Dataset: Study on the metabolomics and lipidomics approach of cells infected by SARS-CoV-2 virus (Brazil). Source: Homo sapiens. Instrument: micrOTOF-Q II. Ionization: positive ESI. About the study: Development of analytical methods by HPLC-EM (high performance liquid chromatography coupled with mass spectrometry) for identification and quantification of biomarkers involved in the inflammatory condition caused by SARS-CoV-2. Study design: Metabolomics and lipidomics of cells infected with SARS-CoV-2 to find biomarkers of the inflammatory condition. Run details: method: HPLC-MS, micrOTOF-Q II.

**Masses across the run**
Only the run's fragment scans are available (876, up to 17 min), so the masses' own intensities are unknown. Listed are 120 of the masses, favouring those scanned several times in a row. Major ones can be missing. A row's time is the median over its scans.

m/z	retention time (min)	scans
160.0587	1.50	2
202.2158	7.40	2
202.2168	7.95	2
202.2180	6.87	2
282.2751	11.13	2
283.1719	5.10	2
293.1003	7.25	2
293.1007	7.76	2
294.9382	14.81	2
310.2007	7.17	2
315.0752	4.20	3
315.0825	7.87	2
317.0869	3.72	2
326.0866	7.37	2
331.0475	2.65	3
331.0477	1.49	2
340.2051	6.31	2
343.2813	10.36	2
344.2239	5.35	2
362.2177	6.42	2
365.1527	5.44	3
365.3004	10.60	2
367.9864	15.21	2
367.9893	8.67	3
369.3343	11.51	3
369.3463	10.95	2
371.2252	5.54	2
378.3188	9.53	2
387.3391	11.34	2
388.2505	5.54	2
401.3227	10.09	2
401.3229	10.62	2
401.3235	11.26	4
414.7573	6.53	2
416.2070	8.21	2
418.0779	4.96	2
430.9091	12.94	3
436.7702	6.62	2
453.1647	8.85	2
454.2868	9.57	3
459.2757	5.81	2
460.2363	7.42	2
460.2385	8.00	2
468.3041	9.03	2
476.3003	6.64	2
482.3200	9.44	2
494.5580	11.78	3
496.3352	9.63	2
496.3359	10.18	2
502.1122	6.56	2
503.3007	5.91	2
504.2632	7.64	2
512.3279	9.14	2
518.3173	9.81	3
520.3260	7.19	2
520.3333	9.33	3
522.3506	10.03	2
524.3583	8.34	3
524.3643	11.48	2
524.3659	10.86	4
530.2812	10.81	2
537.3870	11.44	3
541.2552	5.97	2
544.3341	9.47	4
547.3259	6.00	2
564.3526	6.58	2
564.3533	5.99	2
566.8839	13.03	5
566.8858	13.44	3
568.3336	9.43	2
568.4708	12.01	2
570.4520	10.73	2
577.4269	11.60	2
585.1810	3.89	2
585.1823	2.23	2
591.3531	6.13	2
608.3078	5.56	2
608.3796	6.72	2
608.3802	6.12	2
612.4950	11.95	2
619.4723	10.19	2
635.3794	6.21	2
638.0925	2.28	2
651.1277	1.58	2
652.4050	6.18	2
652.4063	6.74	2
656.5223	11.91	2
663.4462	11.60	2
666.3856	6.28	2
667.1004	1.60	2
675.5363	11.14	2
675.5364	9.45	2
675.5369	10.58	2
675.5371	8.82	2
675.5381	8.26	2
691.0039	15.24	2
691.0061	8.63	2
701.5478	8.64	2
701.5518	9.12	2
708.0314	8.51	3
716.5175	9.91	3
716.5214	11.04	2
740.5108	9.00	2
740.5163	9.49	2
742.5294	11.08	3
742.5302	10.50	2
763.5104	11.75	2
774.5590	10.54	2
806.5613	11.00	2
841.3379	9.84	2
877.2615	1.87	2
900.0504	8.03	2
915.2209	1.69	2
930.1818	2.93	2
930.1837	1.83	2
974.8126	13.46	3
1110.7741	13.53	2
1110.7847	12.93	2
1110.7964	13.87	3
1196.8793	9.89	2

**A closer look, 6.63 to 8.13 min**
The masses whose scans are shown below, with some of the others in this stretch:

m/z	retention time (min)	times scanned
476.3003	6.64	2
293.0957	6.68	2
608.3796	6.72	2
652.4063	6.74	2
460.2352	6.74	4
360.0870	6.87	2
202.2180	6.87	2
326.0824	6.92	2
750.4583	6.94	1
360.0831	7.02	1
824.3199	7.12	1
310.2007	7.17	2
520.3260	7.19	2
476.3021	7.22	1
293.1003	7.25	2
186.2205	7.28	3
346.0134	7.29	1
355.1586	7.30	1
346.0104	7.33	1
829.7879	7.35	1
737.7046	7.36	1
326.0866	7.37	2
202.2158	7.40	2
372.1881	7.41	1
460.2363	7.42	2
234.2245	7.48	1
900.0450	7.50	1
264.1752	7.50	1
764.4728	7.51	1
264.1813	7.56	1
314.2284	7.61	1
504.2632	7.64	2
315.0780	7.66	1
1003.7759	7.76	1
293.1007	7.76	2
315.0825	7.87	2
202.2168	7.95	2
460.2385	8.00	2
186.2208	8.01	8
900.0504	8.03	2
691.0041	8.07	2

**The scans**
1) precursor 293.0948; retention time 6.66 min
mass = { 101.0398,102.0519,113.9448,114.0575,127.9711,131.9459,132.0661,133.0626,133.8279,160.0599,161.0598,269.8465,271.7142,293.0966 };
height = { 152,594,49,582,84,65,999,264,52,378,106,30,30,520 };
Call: The ion is C10H17N2O8+. This scan alone may not settle the call.

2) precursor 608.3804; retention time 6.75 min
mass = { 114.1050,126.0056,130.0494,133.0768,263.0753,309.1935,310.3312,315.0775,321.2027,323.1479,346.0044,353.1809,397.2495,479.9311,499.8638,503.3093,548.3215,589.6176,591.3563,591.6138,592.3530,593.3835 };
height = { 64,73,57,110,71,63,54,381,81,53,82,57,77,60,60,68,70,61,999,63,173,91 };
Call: Neutral losses: NH3 to 591.3563. Fragments with one fitting formula: 130.0494 C5H8NO3+.

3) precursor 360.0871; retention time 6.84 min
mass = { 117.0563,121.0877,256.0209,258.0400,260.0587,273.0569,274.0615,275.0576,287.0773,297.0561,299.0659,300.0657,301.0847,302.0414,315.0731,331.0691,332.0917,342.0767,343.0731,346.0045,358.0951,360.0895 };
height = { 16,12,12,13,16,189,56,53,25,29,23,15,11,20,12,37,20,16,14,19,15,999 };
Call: Best ion formula, uncertain: C12H19NNaO10+. Confidence 0.57.
Peak formulas, by exact mass:
- 360.0895: precursor
- 342.0767: C12H17NNaO9+
- 332.0917: C11H19NNaO9+
- 300.0657: C10H15NNaO8+
- 297.0561: C11H14NaO8+
- 273.0569: C9H14NaO8+
- 260.0587: C6H14NO10+

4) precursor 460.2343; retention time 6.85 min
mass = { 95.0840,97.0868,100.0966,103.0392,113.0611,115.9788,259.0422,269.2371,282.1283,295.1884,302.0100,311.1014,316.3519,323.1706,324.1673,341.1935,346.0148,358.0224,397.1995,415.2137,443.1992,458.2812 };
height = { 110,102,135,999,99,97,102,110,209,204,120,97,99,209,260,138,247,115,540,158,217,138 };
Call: Neutral losses: CH3NO to 415.2137. Fragments with one fitting formula: 103.0392 C4H7O3+.

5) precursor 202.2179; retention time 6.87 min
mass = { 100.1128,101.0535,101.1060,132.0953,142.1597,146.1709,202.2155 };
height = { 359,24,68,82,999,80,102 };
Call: Fragments with one fitting formula: 100.1128 C6H14N+.

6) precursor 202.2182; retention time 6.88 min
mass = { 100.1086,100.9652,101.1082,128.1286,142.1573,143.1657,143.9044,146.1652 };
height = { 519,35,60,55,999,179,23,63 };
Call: No annotation.

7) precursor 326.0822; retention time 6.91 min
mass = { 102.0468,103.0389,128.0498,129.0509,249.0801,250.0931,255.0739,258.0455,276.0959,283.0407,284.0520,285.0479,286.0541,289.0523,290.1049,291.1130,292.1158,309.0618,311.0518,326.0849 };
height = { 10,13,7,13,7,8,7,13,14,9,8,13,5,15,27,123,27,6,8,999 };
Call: Neutral losses: HCl to 290.1049. Fragments with one fitting formula: 128.0498 C9H6N+, 103.0389 C4H7O3+.

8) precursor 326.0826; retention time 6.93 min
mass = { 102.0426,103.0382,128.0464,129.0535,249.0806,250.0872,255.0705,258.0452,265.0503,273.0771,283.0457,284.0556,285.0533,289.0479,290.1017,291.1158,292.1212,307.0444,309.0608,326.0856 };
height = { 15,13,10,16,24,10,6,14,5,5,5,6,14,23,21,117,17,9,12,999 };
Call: Fragments with one fitting formula: 103.0382 C4H7O3+. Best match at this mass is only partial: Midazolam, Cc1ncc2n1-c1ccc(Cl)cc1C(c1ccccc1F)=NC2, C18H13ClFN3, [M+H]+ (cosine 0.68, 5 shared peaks).

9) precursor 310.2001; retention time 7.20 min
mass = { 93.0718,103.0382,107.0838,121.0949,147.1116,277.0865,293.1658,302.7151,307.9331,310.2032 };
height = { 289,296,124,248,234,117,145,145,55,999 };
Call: Fragments with one fitting formula: 147.1116 C6H15N2O2+, 103.0382 C4H7O3+.

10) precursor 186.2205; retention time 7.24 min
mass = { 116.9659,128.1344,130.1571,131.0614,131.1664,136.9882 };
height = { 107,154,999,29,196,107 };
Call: The ion is C12H28N+. This scan alone may not settle the call. Some main peaks are unassigned, so the spectrum may be mixed.

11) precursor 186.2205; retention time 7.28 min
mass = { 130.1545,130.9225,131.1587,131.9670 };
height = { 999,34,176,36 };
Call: The ion is C12H28N+. Some main peaks are unassigned, so the spectrum may be mixed.

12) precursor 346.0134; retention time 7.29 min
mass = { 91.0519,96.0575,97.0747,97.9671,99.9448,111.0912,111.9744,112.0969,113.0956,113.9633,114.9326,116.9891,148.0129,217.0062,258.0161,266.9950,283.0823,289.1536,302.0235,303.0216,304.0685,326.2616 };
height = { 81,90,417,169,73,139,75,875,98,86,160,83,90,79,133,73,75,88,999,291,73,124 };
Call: Neutral losses: CO2 to 302.0235. Fragments with one fitting formula: 111.0912 C6H11N2+.

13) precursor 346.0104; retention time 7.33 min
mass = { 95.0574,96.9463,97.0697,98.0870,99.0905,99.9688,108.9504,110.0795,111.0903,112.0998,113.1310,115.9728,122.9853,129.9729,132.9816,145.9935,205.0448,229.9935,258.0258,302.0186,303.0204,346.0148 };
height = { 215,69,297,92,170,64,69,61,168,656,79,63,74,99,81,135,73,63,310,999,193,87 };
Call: Fragments with one fitting formula: 113.1310 C8H17+, 99.0905 C5H11N2+.

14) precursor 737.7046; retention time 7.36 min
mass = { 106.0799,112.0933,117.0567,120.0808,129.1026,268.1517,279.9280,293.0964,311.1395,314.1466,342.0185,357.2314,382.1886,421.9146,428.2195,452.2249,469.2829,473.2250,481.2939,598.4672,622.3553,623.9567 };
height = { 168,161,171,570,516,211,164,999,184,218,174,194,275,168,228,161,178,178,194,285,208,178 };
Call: Fragments with one fitting formula: 129.1026 C6H13N2O+, 120.0808 C8H10N+.

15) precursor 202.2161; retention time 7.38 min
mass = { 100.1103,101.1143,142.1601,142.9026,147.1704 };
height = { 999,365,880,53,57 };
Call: Best ion formula, uncertain: C12H28NO+. This scan alone may not settle the call. Some main peaks are unassigned, so the spectrum may be mixed.

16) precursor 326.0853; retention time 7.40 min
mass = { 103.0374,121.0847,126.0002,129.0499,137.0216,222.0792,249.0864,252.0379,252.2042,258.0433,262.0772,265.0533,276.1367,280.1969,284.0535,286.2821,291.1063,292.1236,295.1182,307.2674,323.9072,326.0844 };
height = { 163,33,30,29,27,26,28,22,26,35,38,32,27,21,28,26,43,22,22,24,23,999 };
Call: Best ion formula, uncertain: C18H14ClFN3+. This scan alone may not settle the call.

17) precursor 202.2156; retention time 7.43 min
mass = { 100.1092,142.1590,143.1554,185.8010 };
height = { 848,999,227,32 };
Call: Best ion formula, uncertain: C12H28NO+. This scan alone may not settle the call.

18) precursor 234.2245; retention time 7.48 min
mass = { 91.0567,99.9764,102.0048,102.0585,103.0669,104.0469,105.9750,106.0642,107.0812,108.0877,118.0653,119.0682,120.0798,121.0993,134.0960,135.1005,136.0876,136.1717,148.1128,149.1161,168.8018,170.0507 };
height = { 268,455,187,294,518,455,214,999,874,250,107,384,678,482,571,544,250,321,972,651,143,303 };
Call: No annotation.

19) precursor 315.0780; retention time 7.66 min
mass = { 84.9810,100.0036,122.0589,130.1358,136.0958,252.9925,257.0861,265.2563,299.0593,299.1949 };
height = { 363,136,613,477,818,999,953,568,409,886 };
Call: Fragments with one fitting formula: 136.0958 C5H14NO3+, 100.0036 C3H2NO3+.

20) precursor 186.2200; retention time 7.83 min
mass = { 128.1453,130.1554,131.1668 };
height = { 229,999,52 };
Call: Best ion formula, uncertain: C12H28N+. This scan alone may not settle the call. Some main peaks are unassigned, so the spectrum may be mixed.

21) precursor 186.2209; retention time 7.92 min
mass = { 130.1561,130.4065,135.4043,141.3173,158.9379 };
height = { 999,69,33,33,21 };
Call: Best ion formula, uncertain: C12H28N+. This scan alone may not settle the call. Some main peaks are unassigned, so the spectrum may be mixed.

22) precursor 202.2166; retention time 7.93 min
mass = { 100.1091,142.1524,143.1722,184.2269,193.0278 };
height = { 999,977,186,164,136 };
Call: Best ion formula, uncertain: C12H28NO+. This scan alone may not settle the call. Some main peaks are unassigned, so the spectrum may be mixed.

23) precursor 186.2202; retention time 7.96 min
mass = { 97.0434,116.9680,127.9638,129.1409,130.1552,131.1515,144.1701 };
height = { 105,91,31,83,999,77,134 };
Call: The ion is C12H28N+. Some main peaks are unassigned, so the spectrum may be mixed.

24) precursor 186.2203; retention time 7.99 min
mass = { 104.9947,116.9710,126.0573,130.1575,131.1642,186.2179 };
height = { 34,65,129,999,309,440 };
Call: The ion is C12H28N+. Confidence 1.00.
Peak formulas, by exact mass:
- 130.1575: C8H20N+

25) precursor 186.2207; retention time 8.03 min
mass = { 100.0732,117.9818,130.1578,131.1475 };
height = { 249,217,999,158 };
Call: The ion is C12H28N+. Confidence 1.00. Class: Organonitrogen compounds.
Peak formulas, by exact mass:
- 130.1578: C8H20N+

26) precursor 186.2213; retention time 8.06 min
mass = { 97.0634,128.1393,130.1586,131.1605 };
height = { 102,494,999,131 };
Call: The ion is C12H28N+. This scan alone may not settle the call. Confidence 0.92.
Peak formulas, by exact mass:
- 130.1586: C8H20N+

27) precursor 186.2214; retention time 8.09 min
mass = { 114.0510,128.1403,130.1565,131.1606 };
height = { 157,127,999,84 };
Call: Best ion formula, uncertain: C12H28N+. This scan alone may not settle the call. Some main peaks are unassigned, so the spectrum may be mixed.

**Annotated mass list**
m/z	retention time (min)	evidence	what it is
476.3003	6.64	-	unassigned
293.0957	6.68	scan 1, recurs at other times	probably C10H17N2O8+ (perhaps background, or a peak's tail)
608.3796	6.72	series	likely an ethoxylated polymer, in a series 44.026 Da apart in neutral mass
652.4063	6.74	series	likely an ethoxylated polymer, in a series 44.026 Da apart in neutral mass
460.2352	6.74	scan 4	unassigned
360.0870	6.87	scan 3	tentatively C12H19NNaO10+
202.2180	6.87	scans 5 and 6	unassigned
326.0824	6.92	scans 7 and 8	unassigned
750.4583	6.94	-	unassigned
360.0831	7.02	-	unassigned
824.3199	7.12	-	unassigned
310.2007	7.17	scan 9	unassigned
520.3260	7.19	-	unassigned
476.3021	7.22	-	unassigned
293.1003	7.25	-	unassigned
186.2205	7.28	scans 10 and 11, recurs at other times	probably C12H28N+ (the spectrum may be mixed) (perhaps background, or a peak's tail)
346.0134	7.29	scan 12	unassigned
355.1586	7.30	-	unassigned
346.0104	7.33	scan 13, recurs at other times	unassigned (perhaps background, or a peak's tail)
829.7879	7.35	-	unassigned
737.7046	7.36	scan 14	unassigned
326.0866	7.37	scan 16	tentatively C18H14ClFN3+
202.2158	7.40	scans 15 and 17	tentatively C12H28NO+ (the spectrum may be mixed)
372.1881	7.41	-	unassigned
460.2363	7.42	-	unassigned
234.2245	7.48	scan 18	unassigned
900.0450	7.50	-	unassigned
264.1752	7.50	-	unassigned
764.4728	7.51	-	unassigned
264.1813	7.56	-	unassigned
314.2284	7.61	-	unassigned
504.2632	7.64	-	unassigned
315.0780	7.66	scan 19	unassigned
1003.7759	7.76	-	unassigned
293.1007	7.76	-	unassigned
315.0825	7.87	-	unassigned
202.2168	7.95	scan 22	tentatively C12H28NO+ (the spectrum may be mixed)
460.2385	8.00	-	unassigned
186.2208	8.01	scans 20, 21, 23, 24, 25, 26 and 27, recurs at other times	tentatively C12H28N+ (the spectrum may be mixed) (perhaps background, or a peak's tail)
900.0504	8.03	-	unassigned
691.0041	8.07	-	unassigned